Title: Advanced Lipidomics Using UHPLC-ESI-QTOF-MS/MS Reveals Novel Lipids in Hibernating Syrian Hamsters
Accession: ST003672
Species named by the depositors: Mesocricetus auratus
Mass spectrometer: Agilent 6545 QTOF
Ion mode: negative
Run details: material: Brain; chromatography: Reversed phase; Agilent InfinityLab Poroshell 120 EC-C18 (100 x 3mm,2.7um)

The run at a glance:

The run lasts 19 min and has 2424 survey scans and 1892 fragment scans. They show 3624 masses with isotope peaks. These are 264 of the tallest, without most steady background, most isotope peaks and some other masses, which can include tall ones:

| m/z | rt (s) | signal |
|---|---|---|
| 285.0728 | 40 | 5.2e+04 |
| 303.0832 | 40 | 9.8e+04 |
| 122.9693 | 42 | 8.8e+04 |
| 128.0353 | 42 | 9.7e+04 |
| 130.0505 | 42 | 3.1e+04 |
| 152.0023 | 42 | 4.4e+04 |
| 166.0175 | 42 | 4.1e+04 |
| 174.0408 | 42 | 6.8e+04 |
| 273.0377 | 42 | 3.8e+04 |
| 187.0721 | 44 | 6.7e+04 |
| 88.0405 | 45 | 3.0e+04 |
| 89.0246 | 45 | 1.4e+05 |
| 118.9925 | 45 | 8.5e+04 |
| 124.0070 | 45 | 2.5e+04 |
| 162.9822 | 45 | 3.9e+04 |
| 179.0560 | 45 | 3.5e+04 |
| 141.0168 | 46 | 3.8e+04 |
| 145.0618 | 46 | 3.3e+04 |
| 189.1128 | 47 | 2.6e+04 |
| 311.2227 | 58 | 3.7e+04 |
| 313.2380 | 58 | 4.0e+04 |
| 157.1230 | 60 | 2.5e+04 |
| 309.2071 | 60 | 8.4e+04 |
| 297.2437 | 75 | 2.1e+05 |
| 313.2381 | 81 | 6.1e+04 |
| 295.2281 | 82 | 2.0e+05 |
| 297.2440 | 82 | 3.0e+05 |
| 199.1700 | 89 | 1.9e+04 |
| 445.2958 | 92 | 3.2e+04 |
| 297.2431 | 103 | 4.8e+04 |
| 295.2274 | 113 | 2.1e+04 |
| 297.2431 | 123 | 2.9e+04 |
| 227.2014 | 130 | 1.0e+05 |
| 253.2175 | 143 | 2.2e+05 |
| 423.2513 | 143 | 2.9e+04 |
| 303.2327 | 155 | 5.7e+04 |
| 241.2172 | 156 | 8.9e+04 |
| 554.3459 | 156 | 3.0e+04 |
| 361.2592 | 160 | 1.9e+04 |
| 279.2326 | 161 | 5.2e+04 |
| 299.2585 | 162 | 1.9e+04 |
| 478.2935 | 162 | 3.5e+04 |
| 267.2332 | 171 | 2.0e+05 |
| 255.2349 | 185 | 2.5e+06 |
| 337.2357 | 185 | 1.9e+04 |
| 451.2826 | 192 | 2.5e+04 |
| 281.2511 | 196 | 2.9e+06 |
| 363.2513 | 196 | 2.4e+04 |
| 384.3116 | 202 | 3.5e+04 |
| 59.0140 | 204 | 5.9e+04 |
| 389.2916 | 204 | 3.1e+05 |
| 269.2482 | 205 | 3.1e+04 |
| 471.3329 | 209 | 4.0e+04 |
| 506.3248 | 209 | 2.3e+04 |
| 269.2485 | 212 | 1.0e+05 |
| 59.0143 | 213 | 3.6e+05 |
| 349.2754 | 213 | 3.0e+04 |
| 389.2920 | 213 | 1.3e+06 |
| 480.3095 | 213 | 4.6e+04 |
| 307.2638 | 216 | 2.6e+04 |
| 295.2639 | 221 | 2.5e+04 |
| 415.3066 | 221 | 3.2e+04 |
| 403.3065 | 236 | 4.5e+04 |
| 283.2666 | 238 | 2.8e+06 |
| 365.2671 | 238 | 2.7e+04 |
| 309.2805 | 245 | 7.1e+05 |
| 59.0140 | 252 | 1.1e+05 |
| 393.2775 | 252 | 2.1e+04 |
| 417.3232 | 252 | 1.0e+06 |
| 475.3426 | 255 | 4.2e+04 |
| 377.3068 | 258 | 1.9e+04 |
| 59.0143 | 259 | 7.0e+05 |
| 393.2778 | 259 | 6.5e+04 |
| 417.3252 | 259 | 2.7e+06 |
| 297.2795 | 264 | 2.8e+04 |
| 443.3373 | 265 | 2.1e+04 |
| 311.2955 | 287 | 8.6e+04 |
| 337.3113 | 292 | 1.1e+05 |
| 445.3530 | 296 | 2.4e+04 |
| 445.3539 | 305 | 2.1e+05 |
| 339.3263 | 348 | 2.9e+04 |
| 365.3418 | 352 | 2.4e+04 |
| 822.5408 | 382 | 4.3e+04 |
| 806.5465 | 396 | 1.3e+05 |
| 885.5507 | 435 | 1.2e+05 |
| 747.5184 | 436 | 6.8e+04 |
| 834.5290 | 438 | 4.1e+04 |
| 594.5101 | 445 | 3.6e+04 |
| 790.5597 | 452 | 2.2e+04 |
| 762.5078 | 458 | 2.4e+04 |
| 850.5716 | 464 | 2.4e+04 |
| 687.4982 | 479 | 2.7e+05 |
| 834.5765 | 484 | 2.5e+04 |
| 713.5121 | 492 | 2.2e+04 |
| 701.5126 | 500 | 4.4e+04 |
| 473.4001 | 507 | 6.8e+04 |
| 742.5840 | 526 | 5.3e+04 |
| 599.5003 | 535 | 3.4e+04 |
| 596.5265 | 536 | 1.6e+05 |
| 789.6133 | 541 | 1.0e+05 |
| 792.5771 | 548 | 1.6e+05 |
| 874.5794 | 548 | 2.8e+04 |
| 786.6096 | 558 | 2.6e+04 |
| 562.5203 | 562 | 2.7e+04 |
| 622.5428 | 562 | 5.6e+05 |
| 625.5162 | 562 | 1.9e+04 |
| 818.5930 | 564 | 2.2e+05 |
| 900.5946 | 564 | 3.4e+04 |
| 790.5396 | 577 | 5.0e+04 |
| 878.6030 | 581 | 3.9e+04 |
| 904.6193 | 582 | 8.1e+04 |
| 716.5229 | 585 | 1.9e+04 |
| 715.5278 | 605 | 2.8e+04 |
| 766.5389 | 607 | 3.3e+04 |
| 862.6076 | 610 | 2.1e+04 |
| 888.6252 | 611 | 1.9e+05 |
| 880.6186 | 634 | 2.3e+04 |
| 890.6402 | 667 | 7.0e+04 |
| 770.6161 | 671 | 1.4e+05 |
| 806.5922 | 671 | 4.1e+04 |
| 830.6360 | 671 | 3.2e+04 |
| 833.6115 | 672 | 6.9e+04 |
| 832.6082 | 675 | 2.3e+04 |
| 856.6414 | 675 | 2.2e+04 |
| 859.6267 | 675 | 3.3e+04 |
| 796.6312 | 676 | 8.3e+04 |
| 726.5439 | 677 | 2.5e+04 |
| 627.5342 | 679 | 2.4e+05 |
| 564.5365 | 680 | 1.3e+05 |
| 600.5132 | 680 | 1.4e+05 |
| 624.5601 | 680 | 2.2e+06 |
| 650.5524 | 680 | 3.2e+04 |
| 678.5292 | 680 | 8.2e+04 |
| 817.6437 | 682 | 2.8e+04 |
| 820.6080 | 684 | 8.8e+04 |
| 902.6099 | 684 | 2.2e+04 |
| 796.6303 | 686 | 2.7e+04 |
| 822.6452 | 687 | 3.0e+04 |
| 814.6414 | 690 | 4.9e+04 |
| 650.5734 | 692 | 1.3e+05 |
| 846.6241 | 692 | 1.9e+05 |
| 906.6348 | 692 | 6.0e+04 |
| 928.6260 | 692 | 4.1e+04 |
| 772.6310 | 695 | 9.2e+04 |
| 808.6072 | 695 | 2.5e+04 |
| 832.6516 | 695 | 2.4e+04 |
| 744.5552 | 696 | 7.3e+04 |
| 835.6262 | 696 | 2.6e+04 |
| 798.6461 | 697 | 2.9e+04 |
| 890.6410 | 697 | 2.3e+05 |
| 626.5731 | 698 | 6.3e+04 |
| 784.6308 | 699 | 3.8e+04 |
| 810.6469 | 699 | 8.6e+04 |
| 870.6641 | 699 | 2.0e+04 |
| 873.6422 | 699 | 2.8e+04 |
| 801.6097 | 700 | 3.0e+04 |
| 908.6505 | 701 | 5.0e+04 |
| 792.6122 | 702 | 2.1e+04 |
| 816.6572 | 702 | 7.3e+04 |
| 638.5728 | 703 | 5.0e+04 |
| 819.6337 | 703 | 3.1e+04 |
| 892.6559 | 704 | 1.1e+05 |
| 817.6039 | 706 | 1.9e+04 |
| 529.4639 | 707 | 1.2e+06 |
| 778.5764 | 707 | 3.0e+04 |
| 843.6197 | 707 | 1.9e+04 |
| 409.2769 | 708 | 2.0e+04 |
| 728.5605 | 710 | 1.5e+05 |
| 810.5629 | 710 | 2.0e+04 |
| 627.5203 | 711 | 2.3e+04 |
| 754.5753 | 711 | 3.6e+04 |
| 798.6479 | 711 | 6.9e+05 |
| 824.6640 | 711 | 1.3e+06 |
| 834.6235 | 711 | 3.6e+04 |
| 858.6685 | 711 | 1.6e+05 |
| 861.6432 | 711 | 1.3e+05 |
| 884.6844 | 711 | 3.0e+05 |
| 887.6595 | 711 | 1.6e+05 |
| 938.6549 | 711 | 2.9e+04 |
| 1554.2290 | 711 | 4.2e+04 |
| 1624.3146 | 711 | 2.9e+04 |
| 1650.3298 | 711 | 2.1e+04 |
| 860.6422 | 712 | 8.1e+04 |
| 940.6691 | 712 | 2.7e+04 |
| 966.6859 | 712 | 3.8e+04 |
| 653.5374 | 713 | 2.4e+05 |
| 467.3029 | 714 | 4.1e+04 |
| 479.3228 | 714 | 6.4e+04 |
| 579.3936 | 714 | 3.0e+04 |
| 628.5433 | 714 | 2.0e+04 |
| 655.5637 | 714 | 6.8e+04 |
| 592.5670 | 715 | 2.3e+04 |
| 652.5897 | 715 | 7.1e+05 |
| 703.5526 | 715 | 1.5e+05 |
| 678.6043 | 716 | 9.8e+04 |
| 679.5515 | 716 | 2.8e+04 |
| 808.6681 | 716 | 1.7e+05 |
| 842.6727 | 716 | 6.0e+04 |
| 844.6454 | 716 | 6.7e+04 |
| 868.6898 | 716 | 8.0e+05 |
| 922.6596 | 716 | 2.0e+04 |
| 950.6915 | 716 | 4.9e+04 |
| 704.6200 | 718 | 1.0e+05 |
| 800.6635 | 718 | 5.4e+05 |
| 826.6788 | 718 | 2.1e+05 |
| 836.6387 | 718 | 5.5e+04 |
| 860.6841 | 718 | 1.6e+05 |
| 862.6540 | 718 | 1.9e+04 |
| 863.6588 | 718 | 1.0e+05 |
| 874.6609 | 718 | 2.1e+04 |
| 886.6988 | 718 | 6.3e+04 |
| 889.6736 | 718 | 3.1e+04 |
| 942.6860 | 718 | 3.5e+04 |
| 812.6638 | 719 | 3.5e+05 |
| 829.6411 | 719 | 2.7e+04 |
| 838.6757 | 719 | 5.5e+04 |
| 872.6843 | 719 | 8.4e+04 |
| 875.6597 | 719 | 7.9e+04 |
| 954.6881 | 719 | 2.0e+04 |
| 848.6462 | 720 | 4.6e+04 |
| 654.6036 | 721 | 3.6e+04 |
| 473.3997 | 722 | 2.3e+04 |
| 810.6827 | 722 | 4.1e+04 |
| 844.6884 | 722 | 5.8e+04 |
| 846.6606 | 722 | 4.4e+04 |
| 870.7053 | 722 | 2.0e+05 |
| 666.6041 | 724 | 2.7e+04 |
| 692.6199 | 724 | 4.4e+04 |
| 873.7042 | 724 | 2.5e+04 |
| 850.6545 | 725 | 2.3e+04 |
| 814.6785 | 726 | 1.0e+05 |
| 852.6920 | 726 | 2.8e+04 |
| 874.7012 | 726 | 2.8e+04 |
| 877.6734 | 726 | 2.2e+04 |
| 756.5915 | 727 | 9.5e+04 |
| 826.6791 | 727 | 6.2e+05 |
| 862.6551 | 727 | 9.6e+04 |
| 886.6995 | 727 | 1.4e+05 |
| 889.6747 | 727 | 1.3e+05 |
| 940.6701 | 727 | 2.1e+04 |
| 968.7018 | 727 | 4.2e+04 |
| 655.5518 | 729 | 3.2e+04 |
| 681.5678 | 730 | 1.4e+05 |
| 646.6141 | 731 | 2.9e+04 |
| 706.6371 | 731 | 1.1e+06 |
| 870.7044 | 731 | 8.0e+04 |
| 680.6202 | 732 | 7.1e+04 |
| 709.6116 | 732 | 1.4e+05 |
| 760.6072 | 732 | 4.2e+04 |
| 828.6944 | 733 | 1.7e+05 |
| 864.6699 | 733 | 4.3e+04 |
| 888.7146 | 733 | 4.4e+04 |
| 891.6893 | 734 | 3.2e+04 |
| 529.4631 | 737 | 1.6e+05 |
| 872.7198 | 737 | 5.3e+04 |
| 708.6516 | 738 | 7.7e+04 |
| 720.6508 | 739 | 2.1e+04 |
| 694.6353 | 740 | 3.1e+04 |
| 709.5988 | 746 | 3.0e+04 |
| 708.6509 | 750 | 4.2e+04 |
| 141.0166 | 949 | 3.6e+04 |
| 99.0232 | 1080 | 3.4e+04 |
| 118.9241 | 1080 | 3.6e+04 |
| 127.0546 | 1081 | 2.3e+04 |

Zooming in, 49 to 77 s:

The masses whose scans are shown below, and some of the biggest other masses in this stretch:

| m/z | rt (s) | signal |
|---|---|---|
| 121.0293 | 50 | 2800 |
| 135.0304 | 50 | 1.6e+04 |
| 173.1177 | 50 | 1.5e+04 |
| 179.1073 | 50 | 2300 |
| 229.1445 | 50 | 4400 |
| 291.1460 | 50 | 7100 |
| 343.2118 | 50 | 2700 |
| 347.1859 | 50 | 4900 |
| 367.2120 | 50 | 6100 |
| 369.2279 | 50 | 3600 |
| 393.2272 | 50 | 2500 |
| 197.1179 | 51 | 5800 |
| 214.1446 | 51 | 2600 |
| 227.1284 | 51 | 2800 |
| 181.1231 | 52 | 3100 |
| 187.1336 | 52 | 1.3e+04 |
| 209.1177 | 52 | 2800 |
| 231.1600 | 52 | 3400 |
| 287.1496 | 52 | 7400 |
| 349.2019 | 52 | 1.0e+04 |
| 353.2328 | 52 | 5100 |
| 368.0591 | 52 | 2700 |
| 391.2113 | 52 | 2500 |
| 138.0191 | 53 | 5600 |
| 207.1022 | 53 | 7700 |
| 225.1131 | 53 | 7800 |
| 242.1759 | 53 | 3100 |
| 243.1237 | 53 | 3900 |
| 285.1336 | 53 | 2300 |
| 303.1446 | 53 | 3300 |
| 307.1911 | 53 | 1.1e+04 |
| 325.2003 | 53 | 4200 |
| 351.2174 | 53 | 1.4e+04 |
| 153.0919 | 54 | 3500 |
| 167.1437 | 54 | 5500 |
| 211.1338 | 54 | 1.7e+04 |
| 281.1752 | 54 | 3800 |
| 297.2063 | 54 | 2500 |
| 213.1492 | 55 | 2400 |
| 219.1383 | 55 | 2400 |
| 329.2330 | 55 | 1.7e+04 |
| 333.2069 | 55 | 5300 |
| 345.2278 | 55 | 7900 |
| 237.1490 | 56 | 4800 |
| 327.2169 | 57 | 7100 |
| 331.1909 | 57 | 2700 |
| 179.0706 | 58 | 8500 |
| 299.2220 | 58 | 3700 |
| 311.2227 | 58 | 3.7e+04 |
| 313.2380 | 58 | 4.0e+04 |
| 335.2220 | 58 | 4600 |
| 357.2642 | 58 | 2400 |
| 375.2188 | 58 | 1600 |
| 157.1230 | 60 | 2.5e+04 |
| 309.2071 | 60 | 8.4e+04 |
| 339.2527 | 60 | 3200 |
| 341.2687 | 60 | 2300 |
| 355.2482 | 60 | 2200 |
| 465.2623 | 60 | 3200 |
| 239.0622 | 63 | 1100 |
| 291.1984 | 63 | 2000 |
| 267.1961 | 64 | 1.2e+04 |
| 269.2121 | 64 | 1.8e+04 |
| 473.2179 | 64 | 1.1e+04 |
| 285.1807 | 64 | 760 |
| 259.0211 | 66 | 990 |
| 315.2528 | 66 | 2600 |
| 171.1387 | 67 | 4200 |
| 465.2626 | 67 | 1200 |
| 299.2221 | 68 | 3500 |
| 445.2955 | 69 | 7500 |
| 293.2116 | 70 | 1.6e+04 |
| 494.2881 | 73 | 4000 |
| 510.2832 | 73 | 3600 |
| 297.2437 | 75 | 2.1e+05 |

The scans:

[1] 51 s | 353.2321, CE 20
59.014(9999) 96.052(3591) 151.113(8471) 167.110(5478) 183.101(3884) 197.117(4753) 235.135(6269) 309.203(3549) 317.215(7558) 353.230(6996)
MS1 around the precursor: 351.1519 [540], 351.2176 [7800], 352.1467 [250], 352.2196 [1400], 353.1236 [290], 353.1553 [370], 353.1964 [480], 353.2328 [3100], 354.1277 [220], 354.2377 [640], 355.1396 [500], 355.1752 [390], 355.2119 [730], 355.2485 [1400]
Ion formula probably C20H33O5-. Confidence 0.66.
Assigned peaks:
59.014 C2H3O2-
151.113 C10H15O-
183.101 C10H15O3-
197.117 C11H17O3-
235.135 C14H19O3-
317.215 C20H29O3-
353.230 C20H33O5- precursor
Candidates for C20H34O5 [M-H]-, with the chance of each:
dinoprost, CCCCCC(O)C=CC1C(O)CC(O)C1CC=CCCCC(=O)O 0.08
15-ketoprostaglandin F1alpha, CCCCCC(=O)C=CC1C(O)CC(O)C1CCCCCCC(=O)O 0.05
6-beta-Prostaglandin I1, CCCCCC(O)C=CC1C(O)CC2OC(CCCCC(=O)O)CC21 0.05
PGD1, CCCCCC(O)C=CC1C(=O)CC(O)C1CCCCCCC(=O)O 0.04
not listed 0.78

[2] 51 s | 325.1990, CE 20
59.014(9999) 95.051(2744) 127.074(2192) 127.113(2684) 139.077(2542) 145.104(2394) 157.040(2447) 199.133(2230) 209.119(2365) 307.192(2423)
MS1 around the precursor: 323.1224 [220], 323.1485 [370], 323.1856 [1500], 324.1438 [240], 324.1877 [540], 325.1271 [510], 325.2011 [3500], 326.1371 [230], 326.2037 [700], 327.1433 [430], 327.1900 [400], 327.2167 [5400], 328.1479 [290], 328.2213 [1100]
No confident formula. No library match.

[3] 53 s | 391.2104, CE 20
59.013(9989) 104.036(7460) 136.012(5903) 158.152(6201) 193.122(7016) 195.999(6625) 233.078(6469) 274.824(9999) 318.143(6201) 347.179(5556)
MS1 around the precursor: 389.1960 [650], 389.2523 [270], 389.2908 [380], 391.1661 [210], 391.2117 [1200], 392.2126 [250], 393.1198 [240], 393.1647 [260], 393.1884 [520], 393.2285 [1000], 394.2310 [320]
No confident formula. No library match.

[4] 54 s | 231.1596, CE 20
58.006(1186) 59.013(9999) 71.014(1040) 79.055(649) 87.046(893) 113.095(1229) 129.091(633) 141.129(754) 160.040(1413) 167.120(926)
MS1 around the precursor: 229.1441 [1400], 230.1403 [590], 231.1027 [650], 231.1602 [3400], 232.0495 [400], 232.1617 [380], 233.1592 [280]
Ion formula probably C12H23O4-. Confidence 0.68.
Assigned peaks:
59.013 C2H3O2-
71.014 C3H3O2-
79.055 C6H7-
87.046 C4H7O2-
129.091 C7H13O2-
141.129 C9H17O-

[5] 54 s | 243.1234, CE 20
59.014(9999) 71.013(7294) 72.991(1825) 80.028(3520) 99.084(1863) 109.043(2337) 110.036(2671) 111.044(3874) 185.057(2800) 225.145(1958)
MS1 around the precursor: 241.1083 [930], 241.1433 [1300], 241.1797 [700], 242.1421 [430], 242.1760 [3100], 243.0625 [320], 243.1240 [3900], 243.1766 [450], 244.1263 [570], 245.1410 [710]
Ion formula probably C12H19O5-. Confidence 0.74.
Assigned peaks:
59.014 C2H3O2-
71.013 C3H3O2-
111.044 C6H7O2-

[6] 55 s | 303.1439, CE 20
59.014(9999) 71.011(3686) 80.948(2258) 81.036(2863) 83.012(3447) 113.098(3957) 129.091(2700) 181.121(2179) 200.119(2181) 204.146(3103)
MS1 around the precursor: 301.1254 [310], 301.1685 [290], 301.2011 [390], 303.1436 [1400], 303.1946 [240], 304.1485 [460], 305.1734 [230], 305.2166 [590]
Ion formula probably C14H23O7-. Another ion of the same compound would help confirm this. Confidence 0.71.
Assigned peaks:
59.014 C2H3O2-
81.036 C5H5O-
83.012 C4H3O2-
113.098 C7H13O-
129.091 C7H13O2-
181.121 C11H17O2-

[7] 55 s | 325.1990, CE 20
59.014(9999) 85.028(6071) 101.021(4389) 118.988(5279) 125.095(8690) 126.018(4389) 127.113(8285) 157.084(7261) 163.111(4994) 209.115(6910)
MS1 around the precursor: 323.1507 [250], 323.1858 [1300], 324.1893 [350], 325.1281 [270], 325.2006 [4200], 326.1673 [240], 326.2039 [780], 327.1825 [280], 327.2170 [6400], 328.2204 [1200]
No confident formula. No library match.

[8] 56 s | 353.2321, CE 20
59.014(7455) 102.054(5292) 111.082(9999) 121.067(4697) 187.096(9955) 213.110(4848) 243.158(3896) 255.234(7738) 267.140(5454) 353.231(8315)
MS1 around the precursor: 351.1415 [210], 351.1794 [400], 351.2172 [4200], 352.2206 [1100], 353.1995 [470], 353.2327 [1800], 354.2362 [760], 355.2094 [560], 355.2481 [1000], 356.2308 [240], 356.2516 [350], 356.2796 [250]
No confident formula. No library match.

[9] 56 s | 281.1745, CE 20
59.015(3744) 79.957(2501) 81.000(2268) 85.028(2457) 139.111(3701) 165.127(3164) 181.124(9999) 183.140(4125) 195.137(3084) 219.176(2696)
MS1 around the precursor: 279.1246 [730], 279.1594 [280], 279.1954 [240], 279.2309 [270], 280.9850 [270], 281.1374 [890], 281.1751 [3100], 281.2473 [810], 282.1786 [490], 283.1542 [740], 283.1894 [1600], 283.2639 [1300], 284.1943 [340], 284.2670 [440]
Candidate ion formulas, none certain: C16H25O4- 0.82; C10H26N4O3P- 0.14. If right, neutral C16H26O4, [M-H]-. Assuming C16H25O4-: peaks explained: 219.176 C15H23O-, 195.137 C12H19O2-, 183.140 C11H19O2-, 181.124 C11H17O2-, 165.127 C11H17O-, 139.111 C9H15O-, 85.028 C4H5O2-, 59.015 C2H3O2-. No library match.

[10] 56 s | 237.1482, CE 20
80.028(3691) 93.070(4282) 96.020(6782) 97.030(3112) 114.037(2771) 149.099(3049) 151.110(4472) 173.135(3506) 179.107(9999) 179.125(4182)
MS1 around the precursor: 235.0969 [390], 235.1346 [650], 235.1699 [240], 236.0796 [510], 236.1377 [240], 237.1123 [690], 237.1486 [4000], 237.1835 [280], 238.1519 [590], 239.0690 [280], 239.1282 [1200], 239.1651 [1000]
No confident formula. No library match.

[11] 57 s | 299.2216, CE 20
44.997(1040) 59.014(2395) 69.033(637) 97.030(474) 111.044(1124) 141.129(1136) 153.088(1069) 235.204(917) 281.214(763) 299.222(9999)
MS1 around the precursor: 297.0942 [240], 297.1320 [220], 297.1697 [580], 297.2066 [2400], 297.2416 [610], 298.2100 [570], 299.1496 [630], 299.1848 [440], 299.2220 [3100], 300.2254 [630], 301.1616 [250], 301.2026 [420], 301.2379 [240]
Ion formula probably C17H31O4-. Confidence 0.67.
Assigned peaks:
44.997 CHO2-
59.014 C2H3O2-
69.033 C4H5O-
97.030 C5H5O2-
111.044 C6H7O2-
141.129 C9H17O-
235.204 C16H27O-
281.214 C17H29O3-
299.222 C17H31O4- precursor

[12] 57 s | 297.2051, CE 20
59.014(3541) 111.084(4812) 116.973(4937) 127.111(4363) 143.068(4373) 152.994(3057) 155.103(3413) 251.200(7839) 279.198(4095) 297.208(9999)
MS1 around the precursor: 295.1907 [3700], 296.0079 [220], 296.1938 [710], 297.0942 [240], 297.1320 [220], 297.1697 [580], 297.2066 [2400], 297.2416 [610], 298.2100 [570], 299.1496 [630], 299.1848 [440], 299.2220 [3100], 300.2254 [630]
Losses from the precursor: CH2O2 to 251.200. No confident formula. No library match.

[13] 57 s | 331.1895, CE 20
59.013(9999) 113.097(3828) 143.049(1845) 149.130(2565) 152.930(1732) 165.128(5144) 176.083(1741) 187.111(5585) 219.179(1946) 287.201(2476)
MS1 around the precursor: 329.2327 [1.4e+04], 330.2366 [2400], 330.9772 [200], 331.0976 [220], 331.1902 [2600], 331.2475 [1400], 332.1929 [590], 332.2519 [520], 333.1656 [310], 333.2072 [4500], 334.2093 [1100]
Losses from the precursor: CO2 to 287.201. Candidate ion formulas, none certain: C20H27O4- 0.58. Assuming C20H27O4-: fragment formulas: 287.201 C19H27O2-, 187.111 C13H15O-, 165.128 C11H17O-, 143.049 C10H7O-, 113.097 C7H13O-, 59.013 C2H3O2-. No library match.

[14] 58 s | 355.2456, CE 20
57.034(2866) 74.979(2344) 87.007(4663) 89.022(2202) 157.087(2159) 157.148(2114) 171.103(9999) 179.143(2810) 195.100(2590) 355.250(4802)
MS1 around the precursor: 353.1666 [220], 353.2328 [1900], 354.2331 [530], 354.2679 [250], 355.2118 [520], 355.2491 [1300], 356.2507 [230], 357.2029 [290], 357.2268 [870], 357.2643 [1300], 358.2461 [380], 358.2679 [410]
No confident formula. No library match.

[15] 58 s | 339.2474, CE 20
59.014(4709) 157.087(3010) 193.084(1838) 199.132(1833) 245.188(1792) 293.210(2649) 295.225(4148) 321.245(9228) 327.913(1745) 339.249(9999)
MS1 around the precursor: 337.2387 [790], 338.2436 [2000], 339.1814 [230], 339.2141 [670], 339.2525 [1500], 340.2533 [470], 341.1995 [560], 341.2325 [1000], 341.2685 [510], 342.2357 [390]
No confident formula. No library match.

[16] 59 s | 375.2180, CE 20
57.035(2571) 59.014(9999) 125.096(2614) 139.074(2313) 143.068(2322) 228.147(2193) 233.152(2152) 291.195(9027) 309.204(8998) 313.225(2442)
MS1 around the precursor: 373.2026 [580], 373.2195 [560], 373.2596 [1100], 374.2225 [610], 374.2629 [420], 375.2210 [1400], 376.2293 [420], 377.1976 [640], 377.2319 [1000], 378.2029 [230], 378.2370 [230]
Ion formula probably C22H31O5-. Confidence 0.63.
Assigned peaks:
57.035 C3H5O-
59.014 C2H3O2-
125.096 C8H13O-
233.152 C15H21O2-
291.195 C18H27O3-
309.204 C18H29O4-

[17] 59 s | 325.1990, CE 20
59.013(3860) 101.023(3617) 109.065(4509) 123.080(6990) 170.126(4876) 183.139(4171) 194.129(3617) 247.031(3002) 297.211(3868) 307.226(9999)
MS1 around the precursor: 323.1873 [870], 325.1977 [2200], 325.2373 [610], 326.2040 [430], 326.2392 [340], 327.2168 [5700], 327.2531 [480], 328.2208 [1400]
No confident formula. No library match.

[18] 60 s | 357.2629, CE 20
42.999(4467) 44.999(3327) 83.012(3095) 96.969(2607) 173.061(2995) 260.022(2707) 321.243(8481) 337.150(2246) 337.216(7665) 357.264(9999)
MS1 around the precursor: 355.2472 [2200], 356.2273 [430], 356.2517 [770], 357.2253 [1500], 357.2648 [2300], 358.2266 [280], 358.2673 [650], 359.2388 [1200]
Losses from the precursor: 2 H2O to 321.243. No confident formula. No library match.

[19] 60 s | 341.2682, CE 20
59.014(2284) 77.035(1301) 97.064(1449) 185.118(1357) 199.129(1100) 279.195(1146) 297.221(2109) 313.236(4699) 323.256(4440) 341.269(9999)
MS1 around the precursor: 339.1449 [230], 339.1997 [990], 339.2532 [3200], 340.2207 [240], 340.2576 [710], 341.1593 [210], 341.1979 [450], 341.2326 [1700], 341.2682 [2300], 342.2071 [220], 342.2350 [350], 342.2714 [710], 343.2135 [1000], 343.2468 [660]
Losses from the precursor: H2O to 323.256, C2H4 to 313.236. Candidate ion formulas, none certain: C20H37O4- 0.93. Assuming C20H37O4-: fragment formulas: 323.256 C20H35O3-, 313.236 C18H33O4-, 279.195 C17H27O3-, 185.118 C10H17O3-, 97.064 C6H9O-, 59.014 C2H3O2-. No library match. The spectrum may be mixed.

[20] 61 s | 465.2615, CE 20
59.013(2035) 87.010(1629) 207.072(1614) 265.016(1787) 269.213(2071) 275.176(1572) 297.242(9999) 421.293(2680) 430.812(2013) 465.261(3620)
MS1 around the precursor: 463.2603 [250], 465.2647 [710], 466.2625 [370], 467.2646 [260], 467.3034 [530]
No confident formula. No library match.

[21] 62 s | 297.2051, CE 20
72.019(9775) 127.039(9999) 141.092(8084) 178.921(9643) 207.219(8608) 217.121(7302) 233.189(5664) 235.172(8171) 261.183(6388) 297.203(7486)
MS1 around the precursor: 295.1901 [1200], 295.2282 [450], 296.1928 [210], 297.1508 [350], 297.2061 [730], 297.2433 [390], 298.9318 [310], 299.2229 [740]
Losses from the precursor: 2 H2O to 261.183, CH2O2 + H2O to 233.189. No confident formula. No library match. The spectrum may be mixed.

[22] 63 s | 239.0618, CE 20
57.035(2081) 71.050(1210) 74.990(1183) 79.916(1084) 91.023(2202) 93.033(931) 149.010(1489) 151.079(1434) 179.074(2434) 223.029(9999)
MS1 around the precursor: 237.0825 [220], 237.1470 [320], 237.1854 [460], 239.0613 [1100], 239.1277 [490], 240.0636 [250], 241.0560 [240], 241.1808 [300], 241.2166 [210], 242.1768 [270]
Candidate ion formulas, none certain: C8H15O6S- 0.31; C9H11N4O2S- 0.13. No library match.

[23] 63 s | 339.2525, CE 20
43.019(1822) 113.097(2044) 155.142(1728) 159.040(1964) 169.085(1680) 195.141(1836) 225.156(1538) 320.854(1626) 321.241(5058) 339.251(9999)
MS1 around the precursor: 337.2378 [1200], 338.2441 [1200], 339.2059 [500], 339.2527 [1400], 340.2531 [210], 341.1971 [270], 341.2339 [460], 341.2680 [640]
Ion formula probably C20H35O4-. A better scan would help confirm this. Confidence 0.79.
Assigned peaks:
43.019 C2H3O-
113.097 C7H13O-
155.142 C10H19O-
321.241 C20H33O3-
339.251 C20H35O4- precursor

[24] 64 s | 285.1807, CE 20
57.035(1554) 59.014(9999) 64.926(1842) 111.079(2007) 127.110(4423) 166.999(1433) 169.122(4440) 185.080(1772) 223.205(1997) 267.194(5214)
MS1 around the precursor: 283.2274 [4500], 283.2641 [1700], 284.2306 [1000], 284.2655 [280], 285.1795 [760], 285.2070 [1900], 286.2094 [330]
No confident formula. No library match. The spectrum may be mixed.

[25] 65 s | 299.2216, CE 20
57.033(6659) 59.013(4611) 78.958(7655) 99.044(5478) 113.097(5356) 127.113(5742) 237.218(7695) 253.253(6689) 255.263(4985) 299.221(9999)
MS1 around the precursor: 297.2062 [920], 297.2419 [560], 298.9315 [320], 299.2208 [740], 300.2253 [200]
No confident formula. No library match.

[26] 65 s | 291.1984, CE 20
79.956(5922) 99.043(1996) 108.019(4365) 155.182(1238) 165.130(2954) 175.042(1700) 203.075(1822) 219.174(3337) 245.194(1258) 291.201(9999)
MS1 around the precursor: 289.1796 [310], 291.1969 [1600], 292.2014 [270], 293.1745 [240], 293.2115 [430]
Losses from the precursor: CH2O2 to 245.194. No confident formula. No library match.

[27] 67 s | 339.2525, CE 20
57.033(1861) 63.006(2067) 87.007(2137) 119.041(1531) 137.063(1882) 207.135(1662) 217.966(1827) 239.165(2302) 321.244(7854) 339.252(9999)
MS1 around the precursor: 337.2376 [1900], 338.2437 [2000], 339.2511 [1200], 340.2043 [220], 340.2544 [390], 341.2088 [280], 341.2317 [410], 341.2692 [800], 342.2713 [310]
Ion formula probably C20H35O4-. Confidence 0.80.
Assigned peaks:
57.033 C3H5O-
87.007 C3H3O3-
239.165 C14H23O3-
321.244 C20H33O3-
339.252 C20H35O4- precursor
Candidates for C20H36O4 [M-H]-, with the chance of each:
11-deoxy Prostaglandin F1-beta, CCCCCC(O)C=CC1CCC(O)C1CCCCCCC(=O)O 0.13
not listed 0.87

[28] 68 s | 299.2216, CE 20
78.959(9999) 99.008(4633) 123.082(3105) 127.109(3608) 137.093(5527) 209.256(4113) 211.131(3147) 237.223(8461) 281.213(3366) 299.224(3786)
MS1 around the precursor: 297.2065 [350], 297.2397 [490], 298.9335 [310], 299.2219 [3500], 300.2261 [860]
Losses from the precursor: H2O to 281.213. No confident formula. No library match.

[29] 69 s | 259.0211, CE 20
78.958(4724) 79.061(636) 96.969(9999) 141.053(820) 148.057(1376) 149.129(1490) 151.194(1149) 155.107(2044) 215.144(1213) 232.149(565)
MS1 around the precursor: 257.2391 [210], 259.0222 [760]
Likely formula C6H13O9P ([M-H]-, ion C6H12O9P-). Confidence 0.84.
Assigned peaks:
78.958 O3P-
96.969 H2O4P-

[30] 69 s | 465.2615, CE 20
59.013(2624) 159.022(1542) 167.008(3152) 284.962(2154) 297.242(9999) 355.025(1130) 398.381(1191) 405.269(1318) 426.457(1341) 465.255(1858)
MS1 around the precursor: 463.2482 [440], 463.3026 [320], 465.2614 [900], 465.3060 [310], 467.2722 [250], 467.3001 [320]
Candidate ion formulas, none certain: C24H37N2O7- 0.09. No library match.

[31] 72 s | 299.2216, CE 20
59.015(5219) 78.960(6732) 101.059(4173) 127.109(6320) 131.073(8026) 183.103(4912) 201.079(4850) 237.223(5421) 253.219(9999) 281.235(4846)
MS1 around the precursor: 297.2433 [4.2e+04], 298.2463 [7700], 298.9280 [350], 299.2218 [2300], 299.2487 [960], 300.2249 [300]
No confident formula. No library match.

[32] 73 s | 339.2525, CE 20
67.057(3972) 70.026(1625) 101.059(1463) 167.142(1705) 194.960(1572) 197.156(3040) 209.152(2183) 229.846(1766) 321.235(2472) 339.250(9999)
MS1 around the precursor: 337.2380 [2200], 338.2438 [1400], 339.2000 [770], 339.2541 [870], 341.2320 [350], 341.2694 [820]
Ion formula probably C20H35O4-. A better scan would help confirm this. Confidence 0.79.
Assigned peaks:
67.057 C5H7-
101.059 C5H9O2-
167.142 C11H19O-
197.156 C12H21O2-
209.152 C13H21O2-
339.250 C20H35O4- precursor

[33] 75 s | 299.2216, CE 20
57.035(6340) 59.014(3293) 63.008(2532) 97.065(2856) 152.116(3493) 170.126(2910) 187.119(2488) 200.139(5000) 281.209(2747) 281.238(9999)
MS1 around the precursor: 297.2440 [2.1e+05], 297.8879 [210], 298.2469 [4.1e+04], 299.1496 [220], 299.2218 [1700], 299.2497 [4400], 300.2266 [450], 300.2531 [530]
No confident formula. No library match. The spectrum may be mixed.

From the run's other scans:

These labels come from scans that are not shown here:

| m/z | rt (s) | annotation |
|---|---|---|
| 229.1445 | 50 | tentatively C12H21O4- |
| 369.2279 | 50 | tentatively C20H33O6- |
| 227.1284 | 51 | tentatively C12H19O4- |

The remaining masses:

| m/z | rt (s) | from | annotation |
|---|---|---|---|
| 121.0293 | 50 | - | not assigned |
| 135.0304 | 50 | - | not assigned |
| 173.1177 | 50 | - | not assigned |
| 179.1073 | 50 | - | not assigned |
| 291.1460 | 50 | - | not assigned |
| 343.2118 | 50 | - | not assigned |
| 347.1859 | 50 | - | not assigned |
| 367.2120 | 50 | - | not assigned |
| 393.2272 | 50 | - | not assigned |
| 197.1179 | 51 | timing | probably an in-source fragment of the molecule that gives 353.2328 (tentatively C20H33O5-) |
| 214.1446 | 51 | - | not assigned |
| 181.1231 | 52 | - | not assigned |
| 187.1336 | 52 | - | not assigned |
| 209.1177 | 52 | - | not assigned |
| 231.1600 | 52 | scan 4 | tentatively C12H23O4- |
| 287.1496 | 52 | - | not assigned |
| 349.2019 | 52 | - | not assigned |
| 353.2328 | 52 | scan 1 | tentatively C20H33O5- |
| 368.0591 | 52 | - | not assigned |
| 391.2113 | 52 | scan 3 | not assigned |
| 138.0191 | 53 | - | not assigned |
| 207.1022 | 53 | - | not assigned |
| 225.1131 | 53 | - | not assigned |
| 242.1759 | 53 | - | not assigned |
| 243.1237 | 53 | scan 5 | tentatively C12H19O5- |
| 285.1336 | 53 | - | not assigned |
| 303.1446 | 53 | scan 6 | tentatively C14H23O7- |
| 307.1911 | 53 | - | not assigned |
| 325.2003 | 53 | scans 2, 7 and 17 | not assigned |
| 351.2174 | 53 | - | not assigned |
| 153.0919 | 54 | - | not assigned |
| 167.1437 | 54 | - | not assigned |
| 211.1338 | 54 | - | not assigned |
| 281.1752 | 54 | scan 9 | not assigned |
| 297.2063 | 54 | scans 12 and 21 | not assigned |
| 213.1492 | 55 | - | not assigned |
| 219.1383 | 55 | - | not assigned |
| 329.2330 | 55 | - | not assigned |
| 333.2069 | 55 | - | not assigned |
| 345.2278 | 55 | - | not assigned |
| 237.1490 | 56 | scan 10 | not assigned |
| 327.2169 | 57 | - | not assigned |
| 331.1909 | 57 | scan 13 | not assigned |
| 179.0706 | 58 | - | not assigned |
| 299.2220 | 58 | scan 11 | tentatively C17H31O4- |
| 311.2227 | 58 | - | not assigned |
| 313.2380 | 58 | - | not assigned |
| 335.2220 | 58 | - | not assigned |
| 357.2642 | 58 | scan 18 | not assigned |
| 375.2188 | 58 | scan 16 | tentatively C22H31O5- |
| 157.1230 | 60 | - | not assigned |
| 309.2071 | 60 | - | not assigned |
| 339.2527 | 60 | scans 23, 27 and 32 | tentatively C20H35O4- |
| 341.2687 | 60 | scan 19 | not assigned |
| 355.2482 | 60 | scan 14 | not assigned |
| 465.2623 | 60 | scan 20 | not assigned |
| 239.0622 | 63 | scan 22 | not assigned |
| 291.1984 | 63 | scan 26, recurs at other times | not assigned (perhaps background, or a peak's tail) |
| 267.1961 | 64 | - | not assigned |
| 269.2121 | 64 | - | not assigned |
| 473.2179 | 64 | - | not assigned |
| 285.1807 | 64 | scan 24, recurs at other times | not assigned (perhaps background, or a peak's tail) |
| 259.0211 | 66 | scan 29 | probably C6H13O9P [M-H]- |
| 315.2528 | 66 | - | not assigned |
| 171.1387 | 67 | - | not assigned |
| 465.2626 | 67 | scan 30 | not assigned |
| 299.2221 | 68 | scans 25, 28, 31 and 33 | not assigned |
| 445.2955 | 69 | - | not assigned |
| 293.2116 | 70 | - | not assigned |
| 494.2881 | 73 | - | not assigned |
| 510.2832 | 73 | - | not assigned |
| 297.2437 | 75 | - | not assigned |